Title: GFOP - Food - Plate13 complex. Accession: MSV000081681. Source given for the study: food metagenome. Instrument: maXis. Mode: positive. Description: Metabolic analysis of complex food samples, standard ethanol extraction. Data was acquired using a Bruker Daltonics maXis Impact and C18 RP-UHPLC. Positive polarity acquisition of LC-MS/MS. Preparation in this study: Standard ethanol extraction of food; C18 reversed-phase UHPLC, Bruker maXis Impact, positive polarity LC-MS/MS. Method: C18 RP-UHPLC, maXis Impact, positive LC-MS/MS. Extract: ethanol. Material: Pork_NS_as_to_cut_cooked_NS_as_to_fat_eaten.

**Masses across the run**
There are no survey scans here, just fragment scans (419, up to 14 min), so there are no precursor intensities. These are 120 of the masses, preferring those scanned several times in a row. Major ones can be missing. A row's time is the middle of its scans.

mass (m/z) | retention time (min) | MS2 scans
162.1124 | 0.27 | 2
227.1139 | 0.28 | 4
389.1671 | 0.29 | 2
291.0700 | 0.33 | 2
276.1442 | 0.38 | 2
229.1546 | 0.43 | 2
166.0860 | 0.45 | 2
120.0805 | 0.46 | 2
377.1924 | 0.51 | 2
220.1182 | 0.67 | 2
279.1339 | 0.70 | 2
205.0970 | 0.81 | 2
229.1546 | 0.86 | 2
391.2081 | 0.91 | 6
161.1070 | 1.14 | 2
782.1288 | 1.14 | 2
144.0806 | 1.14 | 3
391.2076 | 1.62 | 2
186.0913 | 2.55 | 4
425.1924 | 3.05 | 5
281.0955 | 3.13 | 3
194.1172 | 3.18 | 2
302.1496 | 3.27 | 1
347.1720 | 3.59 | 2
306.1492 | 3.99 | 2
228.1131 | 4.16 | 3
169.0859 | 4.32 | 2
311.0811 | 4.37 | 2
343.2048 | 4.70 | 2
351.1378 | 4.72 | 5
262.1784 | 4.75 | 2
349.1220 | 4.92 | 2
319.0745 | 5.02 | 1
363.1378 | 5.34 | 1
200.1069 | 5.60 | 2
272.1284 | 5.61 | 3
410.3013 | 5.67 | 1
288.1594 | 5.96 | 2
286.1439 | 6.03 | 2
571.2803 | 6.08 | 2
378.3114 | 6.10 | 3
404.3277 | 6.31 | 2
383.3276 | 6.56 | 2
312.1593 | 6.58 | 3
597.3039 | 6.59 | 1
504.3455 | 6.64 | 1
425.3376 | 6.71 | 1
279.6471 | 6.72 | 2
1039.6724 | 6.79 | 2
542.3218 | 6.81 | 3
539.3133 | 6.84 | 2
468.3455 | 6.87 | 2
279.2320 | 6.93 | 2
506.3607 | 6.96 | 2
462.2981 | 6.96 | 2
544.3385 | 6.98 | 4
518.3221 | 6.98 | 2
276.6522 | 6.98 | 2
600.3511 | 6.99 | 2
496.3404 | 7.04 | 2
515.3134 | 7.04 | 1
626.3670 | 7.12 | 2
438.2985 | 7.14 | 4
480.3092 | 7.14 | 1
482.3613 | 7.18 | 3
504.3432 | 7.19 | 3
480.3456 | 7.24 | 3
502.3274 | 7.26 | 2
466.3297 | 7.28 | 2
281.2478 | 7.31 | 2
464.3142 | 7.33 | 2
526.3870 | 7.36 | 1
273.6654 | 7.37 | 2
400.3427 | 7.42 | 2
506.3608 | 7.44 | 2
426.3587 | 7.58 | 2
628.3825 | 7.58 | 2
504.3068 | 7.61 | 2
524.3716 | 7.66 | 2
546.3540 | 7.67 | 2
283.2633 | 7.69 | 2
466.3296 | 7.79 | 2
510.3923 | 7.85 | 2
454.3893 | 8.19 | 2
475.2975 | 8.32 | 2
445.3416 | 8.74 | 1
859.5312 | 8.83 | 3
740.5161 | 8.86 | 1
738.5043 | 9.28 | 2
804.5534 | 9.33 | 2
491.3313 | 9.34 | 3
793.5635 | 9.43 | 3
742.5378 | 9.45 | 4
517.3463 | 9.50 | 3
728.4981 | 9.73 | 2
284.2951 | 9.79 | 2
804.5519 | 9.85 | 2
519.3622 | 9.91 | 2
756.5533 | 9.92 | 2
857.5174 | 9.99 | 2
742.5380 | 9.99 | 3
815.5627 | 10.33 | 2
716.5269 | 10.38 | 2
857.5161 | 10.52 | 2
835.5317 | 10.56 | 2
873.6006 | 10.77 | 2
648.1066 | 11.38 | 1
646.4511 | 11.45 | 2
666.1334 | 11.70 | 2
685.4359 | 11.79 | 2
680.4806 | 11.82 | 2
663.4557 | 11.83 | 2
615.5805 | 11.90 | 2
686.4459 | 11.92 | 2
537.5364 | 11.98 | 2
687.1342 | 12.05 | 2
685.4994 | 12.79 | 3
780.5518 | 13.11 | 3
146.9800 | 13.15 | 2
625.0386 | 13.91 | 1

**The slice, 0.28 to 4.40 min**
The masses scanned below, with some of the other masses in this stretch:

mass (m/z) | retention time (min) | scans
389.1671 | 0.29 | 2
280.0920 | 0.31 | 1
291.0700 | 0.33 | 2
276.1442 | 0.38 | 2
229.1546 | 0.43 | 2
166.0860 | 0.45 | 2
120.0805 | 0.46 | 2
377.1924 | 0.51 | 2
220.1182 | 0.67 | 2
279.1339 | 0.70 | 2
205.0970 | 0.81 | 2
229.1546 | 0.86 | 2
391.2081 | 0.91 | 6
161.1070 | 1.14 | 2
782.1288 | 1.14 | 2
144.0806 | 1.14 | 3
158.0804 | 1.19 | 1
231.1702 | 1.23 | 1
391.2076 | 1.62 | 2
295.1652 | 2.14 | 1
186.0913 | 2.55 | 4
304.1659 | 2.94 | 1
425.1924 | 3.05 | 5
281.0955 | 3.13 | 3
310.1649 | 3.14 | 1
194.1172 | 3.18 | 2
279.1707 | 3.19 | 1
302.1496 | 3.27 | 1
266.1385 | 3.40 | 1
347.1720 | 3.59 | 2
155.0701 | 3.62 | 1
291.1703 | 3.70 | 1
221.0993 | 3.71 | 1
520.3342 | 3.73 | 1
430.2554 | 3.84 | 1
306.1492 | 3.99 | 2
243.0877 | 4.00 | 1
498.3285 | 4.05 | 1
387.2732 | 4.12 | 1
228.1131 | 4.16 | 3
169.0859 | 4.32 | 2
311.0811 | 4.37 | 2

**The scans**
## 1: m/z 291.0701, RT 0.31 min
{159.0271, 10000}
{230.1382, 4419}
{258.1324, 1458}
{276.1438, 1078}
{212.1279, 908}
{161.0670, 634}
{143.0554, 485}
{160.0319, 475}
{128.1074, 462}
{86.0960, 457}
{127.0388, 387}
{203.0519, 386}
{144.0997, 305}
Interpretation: Likely Inosine, O=c1nc[nH]c2c1ncn2C1OC(CO)C(O)C1O (C10H12N4O5, [M+Na]+). Estimated probability 0.75.
Candidates for C10H12N4O5 [M+Na]+, with the chance of each: Inosine, O=c1nc[nH]c2c1ncn2C1OC(CO)C(O)C1O, p=0.75; other, p=0.25
Peak assignments: 143.0554: C4H7N4O2+; 159.0271: C5H4N4NaO+; 161.0670: C4H9N4O3+

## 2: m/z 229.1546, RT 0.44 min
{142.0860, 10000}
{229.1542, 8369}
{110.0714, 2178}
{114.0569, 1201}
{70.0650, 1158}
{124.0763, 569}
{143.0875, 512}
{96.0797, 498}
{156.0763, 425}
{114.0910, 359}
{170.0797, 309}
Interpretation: Likely Tmap, CC(C(=O)N1CCCC1C(=O)[O-])[N+](C)(C)C (C11H21N2O3, [M]+). Estimated probability 0.77.
Candidates for C11H20N2O3 [M]+, with the chance of each: Tmap, CC(C(=O)N1CCCC1C(=O)[O-])[N+](C)(C)C, p=0.77; other, p=0.23
Peak assignments: 70.0650: C4H8N+ pyrrolinium (proline/pyrrolidine immonium); 96.0797: C6H10N+; 124.0763: C7H10NO+; 142.0860: C7H12NO2+ (loss of C4H9NO); 229.1542: C11H21N2O3+ (precursor)

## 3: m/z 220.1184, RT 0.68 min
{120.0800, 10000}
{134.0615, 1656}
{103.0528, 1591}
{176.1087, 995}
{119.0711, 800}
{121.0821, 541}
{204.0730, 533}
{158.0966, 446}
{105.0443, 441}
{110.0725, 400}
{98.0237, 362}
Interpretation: Ion formula probably C9H18NO5+. The call may need more than this one scan. Estimated probability 0.81.
Candidates for C9H17NO5 [M+H]+, with the chance of each: pantothenic acid, CC(C)(CO)C(O)C(=O)NCCC(=O)O, p=0.28; other, p=0.72
Peak assignments: 119.0711: C5H11O3+; 120.0800: C8H10N+

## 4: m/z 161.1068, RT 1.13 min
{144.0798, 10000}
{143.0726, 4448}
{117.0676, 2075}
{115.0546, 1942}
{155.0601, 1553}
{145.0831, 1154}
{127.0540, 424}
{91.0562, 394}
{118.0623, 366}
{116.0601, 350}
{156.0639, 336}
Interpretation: Likely Tryptamine, NCCc1c[nH]c2ccccc12 (C10H12N2, [M+H]+). Estimated probability 0.83. Class: Indoles and derivatives.
Candidates for C10H12N2 [M+H]+, with the chance of each: Tryptamine, NCCc1c[nH]c2ccccc12, p=0.83; other, p=0.17
Peak assignments: 115.0546: C9H7+ (loss of CH6N2); 143.0726: C10H9N+•; 144.0798: C10H10N+ (loss of NH3)

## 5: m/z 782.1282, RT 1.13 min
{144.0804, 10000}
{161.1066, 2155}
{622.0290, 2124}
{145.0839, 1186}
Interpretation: Small ions: 161.1066 C10H13N2+, 144.0804 C10H10N+.

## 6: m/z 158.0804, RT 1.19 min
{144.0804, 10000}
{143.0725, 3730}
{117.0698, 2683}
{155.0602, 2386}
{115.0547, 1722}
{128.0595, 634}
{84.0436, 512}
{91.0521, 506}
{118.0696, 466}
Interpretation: Small ions: 84.0436 C4H6NO+.

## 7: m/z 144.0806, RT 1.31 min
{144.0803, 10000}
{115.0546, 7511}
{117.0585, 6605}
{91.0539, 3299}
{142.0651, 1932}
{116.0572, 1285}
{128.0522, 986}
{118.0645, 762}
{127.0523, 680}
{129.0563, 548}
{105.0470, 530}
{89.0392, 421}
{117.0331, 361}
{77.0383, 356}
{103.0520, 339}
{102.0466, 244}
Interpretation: Elutes with scan 4, and the two masses fit one molecule, C10H12N2, as [M+H]+ there and [M+H-NH3]+ here. That would make the ion C10H10N+.

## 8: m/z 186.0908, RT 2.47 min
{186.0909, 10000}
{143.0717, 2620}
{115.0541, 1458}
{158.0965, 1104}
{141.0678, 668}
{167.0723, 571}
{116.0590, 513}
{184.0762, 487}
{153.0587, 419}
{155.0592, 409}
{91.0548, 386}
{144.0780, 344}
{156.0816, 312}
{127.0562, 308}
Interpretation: Precursor loses CO to 158.0965. Small ions: 158.0965 C11H12N+, 115.0541 C9H7+.

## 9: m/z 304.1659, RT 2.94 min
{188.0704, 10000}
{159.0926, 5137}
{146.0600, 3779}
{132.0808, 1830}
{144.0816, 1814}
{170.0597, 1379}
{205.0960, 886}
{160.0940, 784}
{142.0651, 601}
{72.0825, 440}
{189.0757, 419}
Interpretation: [M+H]+ of C16H21N3O3; a weak lead is Val-trp, CC(C)C(N)C(=O)NC(Cc1c[nH]c2ccccc12)C(=O)O or something close to it. Estimated probability 0.62. Class: Carboxylic acids and derivatives.
Peak assignments: 132.0808: C9H10N+; 142.0651: C10H8N+; 144.0816: C10H10N+; 146.0600: C9H8NO+; 170.0597: C11H8NO+; 188.0704: C11H10NO2+; 205.0960: C11H13N2O2+ (loss of C5H9NO)

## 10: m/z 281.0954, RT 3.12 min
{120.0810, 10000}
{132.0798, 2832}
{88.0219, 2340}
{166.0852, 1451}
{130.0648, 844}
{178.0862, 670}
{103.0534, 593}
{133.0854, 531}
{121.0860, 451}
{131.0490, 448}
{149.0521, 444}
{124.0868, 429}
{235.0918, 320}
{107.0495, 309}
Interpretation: Likely 3-phenyl-2-(1,3-thiazolidine-4-carbonylamino)propanoic acid, O=C(O)C(Cc1ccccc1)NC(=O)C1CSCN1 or a close isomer (C13H16N2O3S, [M+H]+). Estimated probability 0.72. Class: Carboxylic acids and derivatives.
Peak assignments: 88.0219: C3H6NS+; 103.0534: C8H7+; 120.0810: C8H10N+; 130.0648: C9H8N+; 131.0490: C9H7O+; 132.0798: C9H10N+; 166.0852: C9H12NO2+; 178.0862: C10H12NO2+

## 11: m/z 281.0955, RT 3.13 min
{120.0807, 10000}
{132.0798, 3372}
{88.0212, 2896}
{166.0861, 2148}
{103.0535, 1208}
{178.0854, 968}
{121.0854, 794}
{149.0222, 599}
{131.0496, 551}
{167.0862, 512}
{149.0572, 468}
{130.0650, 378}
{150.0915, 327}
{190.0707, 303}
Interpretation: Likely 3-phenyl-2-(1,3-thiazolidine-4-carbonylamino)propanoic acid, O=C(O)C(Cc1ccccc1)NC(=O)C1CSCN1 or a close isomer (C13H16N2O3S, [M+H]+). Estimated probability 0.72. Class: Carboxylic acids and derivatives.
Peak assignments: 88.0212: C3H6NS+; 103.0535: C8H7+; 120.0807: C8H10N+; 131.0496: C9H7O+; 132.0798: C9H10N+; 149.0222: C8H5O3+; 166.0861: C9H12NO2+; 178.0854: C10H12NO2+

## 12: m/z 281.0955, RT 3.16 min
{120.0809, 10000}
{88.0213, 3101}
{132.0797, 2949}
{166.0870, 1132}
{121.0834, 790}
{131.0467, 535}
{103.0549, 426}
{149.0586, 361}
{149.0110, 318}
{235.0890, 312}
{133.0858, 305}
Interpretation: Likely 3-phenyl-2-(1,3-thiazolidine-4-carbonylamino)propanoic acid, O=C(O)C(Cc1ccccc1)NC(=O)C1CSCN1 or a close isomer (C13H16N2O3S, [M+H]+). Estimated probability 0.72. Class: Carboxylic acids and derivatives.
Peak assignments: 88.0213: C3H6NS+; 103.0549: C8H7+; 120.0809: C8H10N+; 132.0797: C9H10N+; 166.0870: C9H12NO2+

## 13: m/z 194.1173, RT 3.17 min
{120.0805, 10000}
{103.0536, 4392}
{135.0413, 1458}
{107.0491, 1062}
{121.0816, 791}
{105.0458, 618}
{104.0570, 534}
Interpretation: [M+H]+ of C11H15NO2; best candidate, uncertain: Ethyl L-phenylalanate, CCOC(=O)C(N)Cc1ccccc1. Estimated probability 0.63. Class: Carboxylic acids and derivatives.
Candidates for C11H15NO2 [M+H]+, with the chance of each: Ethyl L-phenylalanate, CCOC(=O)C(N)Cc1ccccc1, p=0.63; other, p=0.37
Peak assignments: 103.0536: C8H7+ (loss of C3H9NO2); 107.0491: C7H7O+ (loss of C4H9NO); 120.0805: C8H10N+ (loss of C3H6O2)

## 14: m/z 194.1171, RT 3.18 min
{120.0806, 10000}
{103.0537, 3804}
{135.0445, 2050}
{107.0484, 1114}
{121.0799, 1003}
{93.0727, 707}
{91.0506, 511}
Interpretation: [M+H]+ of C11H15NO2; best candidate, uncertain: Ethyl L-phenylalanate, CCOC(=O)C(N)Cc1ccccc1. Estimated probability 0.63. Class: Carboxylic acids and derivatives.
Candidates for C11H15NO2 [M+H]+, with the chance of each: Ethyl L-phenylalanate, CCOC(=O)C(N)Cc1ccccc1, p=0.63; other, p=0.37
Peak assignments: 103.0537: C8H7+ (loss of C3H9NO2); 107.0484: C7H7O+ (loss of C4H9NO); 120.0806: C8H10N+ (loss of C3H6O2); 135.0445: C8H7O2+ (loss of C3H9N)

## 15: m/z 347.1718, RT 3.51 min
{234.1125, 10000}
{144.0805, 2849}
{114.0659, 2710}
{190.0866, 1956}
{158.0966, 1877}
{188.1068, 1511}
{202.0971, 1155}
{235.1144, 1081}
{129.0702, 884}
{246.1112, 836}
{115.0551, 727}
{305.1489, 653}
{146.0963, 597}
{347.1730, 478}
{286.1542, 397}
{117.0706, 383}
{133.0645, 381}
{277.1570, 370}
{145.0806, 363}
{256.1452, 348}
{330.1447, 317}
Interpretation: Ranked ion formulas (unconfirmed): C17H23N4O4+, score 0.89. If right, neutral C17H22N4O4, [M+H]+. Assuming C17H23N4O4+: fragments: 305.1489 C16H21N2O4+, 246.1112 C14H16NO3+, 234.1125 C13H16NO3+, 202.0971 C11H12N3O+, 190.0866 C11H12NO2+, 188.1068 C12H14NO+, 158.0966 C11H12N+, 146.0963 C10H12N+, 144.0805 C10H10N+, 129.0702 C10H9+, 114.0659 C4H8N3O+.

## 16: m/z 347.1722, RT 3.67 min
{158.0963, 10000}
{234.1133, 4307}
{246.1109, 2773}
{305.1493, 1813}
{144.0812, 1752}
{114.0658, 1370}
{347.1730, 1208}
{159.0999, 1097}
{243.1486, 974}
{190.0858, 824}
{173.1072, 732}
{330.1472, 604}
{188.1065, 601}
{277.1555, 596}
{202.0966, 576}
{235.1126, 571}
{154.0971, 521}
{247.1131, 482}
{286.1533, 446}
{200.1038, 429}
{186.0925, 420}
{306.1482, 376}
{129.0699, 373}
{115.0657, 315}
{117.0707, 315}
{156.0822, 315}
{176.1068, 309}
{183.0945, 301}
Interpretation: Small ions: 173.1072 C11H13N2+, 158.0963 C11H12N+, 154.0971 C7H12N3O+, 144.0812 C10H10N+, 114.0658 C4H8N3O+.

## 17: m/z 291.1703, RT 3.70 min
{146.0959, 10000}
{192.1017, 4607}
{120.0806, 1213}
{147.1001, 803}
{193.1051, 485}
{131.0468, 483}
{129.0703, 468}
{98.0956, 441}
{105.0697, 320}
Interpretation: Likely formula C16H22N2O3 ([M+H]+, ion C16H23N2O3+). Estimated probability 0.85.
Peak assignments: 98.0956: C6H12N+; 120.0806: C8H10N+; 129.0703: C10H9+; 146.0959: C10H12N+; 192.1017: C11H14NO2+ (loss of C5H9NO)

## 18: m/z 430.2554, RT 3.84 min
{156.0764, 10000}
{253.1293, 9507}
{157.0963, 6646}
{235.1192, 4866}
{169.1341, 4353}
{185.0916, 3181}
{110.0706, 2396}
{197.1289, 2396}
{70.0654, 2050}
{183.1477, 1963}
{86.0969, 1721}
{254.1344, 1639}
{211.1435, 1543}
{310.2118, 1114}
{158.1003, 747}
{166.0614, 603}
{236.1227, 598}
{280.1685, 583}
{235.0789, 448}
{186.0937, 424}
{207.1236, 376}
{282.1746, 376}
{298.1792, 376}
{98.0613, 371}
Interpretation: Small ions: 169.1341 C9H17N2O+, 156.0764 C6H10N3O2+, 110.0706 C5H8N3+, 86.0969 C5H12N+, 70.0654 C4H8N+.

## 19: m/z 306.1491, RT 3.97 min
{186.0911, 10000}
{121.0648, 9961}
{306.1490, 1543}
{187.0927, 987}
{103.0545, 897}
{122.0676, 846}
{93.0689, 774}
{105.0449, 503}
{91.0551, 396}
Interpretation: Ion formula probably C20H20NO2+. Estimated probability 0.78.
Peak assignments: 93.0689: C7H9+; 103.0545: C8H7+; 121.0648: C8H9O+; 186.0911: C12H12NO+; 306.1490: C20H20NO2+ (precursor)

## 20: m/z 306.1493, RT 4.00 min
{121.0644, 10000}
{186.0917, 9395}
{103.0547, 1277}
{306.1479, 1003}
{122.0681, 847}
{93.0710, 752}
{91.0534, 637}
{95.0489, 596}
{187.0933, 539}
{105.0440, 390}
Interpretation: Ion formula probably C20H20NO2+. Estimated probability 0.78.
Peak assignments: 91.0534: C7H7+; 95.0489: C6H7O+; 103.0547: C8H7+; 121.0644: C8H9O+; 186.0917: C12H12NO+; 306.1479: C20H20NO2+ (precursor)

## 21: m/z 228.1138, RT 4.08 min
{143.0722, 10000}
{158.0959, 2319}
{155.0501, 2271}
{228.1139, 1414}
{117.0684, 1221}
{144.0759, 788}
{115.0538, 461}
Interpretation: Ion formula probably C13H14N3O+. The call may need more than this one scan. Estimated probability 0.67.
Peak assignments: 115.0538: C9H7+; 143.0722: C10H9N+•; 158.0959: C11H12N+ (loss of C2H2N2O); 228.1139: C13H14N3O+ (precursor)

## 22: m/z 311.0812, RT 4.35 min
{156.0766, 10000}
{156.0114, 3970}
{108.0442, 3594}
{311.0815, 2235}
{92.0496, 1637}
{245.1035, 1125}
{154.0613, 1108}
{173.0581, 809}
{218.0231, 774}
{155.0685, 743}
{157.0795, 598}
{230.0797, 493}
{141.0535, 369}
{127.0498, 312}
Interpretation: Likely Sulfadimethoxine, COc1cc(NS(=O)(=O)c2ccc(N)cc2)nc(OC)n1 (C12H14N4O4S, [M+H]+). Estimated probability 0.79. Class: Benzene and substituted derivatives.
Candidates for C12H14N4O4S [M+H]+, with the chance of each: Sulfadimethoxine, COc1cc(NS(=O)(=O)c2ccc(N)cc2)nc(OC)n1, p=0.79; sulphamoprine, COc1cc(OC)nc(NS(=O)(=O)c2ccc(N)cc2)n1, p=0.09; Sulfadoxine, COc1ncnc(NS(=O)(=O)c2ccc(N)cc2)c1OC, p=0.05; other, p=0.07
Peak assignments: 92.0496: C6H6N+ (*c1ccc(N)cc1); 108.0442: C6H6NO+; 154.0613: C6H8N3O2+ (*Nc1cc(OC)nc(OC)n1); 156.0114: C6H6NO2S+ (*S(=O)(=O)c1ccc(N)cc1); 156.0766: C6H10N3O2+ (*Nc1cc(OC)nc(OC)n1); 218.0231: C6H8N3O4S+ (*S(=O)(=O)Nc1cc(OC)nc(OC)n1); 245.1035: C12H13N4O2+ (loss of H2O2S); 311.0815: C12H15N4O4S+ (precursor)

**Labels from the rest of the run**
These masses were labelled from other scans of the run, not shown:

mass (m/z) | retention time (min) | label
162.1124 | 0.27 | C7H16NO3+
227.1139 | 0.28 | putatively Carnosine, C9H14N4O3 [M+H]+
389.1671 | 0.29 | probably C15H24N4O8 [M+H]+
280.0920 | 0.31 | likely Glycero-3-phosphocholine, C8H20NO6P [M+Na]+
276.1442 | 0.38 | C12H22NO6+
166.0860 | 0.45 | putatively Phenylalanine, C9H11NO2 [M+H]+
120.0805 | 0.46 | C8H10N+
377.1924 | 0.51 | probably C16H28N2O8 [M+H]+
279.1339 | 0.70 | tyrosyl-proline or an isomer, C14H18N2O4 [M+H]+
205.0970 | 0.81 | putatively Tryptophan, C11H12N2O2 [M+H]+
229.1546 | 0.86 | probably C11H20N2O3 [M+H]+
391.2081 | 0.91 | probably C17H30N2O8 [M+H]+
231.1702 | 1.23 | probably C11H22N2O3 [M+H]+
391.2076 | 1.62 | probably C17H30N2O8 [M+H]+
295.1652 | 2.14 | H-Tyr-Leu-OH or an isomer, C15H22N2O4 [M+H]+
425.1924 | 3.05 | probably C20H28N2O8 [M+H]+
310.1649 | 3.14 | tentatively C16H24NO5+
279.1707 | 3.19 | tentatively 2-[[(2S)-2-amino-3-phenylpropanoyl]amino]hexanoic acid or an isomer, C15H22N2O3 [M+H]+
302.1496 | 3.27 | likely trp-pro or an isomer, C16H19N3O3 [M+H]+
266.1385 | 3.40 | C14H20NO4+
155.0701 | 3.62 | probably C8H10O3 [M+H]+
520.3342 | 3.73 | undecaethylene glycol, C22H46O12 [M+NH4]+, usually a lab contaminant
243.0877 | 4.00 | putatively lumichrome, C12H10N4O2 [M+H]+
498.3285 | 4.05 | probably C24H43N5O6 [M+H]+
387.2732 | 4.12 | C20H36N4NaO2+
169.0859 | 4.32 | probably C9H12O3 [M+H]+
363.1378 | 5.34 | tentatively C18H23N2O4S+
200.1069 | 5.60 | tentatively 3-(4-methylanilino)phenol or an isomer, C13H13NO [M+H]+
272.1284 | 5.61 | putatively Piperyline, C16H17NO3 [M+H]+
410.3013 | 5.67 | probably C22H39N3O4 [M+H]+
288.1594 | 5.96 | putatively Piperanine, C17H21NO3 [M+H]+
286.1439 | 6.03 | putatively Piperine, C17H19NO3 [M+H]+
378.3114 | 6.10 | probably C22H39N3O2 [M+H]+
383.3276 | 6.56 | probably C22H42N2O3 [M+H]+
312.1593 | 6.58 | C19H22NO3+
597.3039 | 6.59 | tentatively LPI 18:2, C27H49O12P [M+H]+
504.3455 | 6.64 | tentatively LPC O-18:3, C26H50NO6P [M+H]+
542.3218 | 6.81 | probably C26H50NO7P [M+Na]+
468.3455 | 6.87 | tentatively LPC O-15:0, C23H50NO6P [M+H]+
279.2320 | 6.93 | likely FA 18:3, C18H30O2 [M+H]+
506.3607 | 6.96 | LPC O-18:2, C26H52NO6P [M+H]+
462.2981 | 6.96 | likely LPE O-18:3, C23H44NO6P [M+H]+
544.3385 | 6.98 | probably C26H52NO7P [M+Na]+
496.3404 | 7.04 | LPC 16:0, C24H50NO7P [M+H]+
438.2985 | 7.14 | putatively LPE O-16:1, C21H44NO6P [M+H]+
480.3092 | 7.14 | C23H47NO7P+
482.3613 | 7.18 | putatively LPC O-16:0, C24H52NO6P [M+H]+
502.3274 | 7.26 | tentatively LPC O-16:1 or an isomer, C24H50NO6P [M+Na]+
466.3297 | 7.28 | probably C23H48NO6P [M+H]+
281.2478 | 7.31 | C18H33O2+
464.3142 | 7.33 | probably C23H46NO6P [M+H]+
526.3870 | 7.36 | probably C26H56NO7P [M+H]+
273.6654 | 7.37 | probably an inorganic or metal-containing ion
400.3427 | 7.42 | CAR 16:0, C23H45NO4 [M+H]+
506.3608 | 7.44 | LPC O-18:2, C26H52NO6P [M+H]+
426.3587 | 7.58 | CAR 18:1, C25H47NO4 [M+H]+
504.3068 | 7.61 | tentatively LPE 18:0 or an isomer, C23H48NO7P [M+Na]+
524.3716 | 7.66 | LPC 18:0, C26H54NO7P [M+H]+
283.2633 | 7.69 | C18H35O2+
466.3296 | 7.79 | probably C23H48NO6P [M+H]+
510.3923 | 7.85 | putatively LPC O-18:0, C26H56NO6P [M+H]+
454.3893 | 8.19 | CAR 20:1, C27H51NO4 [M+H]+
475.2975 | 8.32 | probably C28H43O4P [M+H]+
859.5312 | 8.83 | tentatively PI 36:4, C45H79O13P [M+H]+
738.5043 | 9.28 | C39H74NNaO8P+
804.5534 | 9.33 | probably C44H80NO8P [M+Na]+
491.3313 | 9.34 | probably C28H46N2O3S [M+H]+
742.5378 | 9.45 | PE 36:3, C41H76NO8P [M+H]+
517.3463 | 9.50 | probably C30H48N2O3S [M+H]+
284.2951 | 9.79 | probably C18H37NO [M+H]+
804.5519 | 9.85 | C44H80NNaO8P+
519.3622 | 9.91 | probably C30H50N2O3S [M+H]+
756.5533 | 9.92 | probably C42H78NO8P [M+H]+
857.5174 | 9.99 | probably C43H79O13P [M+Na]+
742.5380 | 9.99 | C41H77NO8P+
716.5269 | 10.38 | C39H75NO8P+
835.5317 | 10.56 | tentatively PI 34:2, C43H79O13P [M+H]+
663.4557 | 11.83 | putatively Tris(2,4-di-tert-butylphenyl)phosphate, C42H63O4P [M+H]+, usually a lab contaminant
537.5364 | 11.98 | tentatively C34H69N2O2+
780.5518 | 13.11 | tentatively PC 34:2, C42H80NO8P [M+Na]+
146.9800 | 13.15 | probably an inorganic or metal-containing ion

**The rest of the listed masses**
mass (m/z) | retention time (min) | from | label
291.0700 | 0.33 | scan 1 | likely Inosine, C10H12N4O5 [M+Na]+
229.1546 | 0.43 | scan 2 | likely Tmap, C11H21N2O3 [M]+
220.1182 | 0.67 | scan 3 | tentatively C9H18NO5+
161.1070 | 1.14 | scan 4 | likely Tryptamine, C10H12N2 [M+H]+
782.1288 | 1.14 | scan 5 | unknown
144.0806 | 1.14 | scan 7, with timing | probably [M+H-NH3]+ of the molecule that gives 161.1070 (likely Tryptamine)
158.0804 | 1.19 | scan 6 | unknown
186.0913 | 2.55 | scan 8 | unknown
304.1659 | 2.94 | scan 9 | tentatively Val-trp or an isomer, C16H21N3O3 [M+H]+
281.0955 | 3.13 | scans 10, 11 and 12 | likely 3-phenyl-2-(1,3-thiazolidine-4-carbonylamino)propanoic acid or an isomer, C13H16N2O3S [M+H]+
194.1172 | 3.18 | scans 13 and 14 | tentatively Ethyl L-phenylalanate, C11H15NO2 [M+H]+
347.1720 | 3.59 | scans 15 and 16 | unknown
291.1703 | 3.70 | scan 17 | probably C16H22N2O3 [M+H]+
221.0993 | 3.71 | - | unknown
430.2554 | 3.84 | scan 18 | unknown
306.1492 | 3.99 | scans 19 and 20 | tentatively C20H20NO2+
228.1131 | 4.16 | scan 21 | tentatively C13H14N3O+
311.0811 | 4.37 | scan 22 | likely Sulfadimethoxine, C12H14N4O4S [M+H]+, often an added standard
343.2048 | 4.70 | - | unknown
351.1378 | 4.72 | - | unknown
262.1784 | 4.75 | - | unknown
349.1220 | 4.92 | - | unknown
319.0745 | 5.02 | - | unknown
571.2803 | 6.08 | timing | probably [2M+H]+ of the molecule that gives 286.1439 (putatively Piperine)
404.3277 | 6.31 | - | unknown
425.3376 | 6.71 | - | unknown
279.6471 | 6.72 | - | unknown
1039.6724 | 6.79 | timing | probably [2M+H]+ of the molecule that gives 542.3218 (C26H50NO7P)
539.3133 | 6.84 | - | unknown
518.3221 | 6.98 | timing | probably [M+Na]+ of the molecule that gives 496.3404 (LPC 16:0)
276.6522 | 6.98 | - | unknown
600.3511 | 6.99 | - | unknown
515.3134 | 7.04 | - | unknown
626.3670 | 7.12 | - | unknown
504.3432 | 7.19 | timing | probably [M+Na]+ of the molecule that gives 482.3613 (putatively LPC O-16:0)
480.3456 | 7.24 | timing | probably [M+H]+ of the molecule that gives 502.3274 (tentatively LPC O-16:1 or an isomer)
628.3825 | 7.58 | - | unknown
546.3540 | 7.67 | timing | probably [M+Na]+ of the molecule that gives 524.3716 (LPC 18:0)
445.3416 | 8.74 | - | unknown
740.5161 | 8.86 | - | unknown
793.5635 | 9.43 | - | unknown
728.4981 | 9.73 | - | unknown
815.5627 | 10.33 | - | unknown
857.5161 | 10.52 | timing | probably [M+Na]+ of the molecule that gives 835.5317 (tentatively PI 34:2)
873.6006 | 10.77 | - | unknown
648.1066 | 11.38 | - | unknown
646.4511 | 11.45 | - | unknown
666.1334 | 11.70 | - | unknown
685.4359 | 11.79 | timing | probably [M+Na]+ of the molecule that gives 663.4557 (putatively Tris(2,4-di-tert-butylphenyl)phosphate), usually a lab contaminant
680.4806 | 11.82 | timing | probably [M+NH4]+ of the molecule that gives 663.4557 (putatively Tris(2,4-di-tert-butylphenyl)phosphate), usually a lab contaminant
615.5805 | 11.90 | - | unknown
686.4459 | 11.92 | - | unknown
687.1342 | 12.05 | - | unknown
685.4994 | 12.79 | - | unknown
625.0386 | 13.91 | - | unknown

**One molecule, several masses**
- At 1.14 min, 2 masses probably come from one molecule, likely Tryptamine (C10H12N2): 161.1070 [M+H]+ and 144.0806 [M+H-NH3]+.
- At 6.03 min, 2 masses probably come from one molecule, putatively Piperine (C17H19NO3): 286.1439 [M+H]+ and 571.2803 [2M+H]+.
- At 6.81 min, 2 masses probably come from one molecule, C26H50NO7P: 542.3218 [M+Na]+ and 1039.6724 [2M+H]+.
- At 7.04 min, 2 masses probably come from one molecule, LPC 16:0 (C24H50NO7P): 496.3404 [M+H]+ and 518.3221 [M+Na]+.
- At 7.18 min, 2 masses probably come from one molecule, putatively LPC O-16:0 (C24H52NO6P): 482.3613 [M+H]+ and 504.3432 [M+Na]+.
- At 7.26 min, 2 masses probably come from one molecule, tentatively LPC O-16:1 or an isomer (C24H50NO6P): 502.3274 [M+Na]+ and 480.3456 [M+H]+.
- At 7.66 min, 2 masses probably come from one molecule, LPC 18:0 (C26H54NO7P): 524.3716 [M+H]+ and 546.3540 [M+Na]+.
- At 10.56 min, 2 masses probably come from one molecule, tentatively PI 34:2 (C43H79O13P): 835.5317 [M+H]+ and 857.5161 [M+Na]+.
- At 11.83 min, 3 masses probably come from one molecule, putatively Tris(2,4-di-tert-butylphenyl)phosphate (C42H63O4P), usually a lab contaminant: 663.4557 [M+H]+, 685.4359 [M+Na]+ and 680.4806 [M+NH4]+.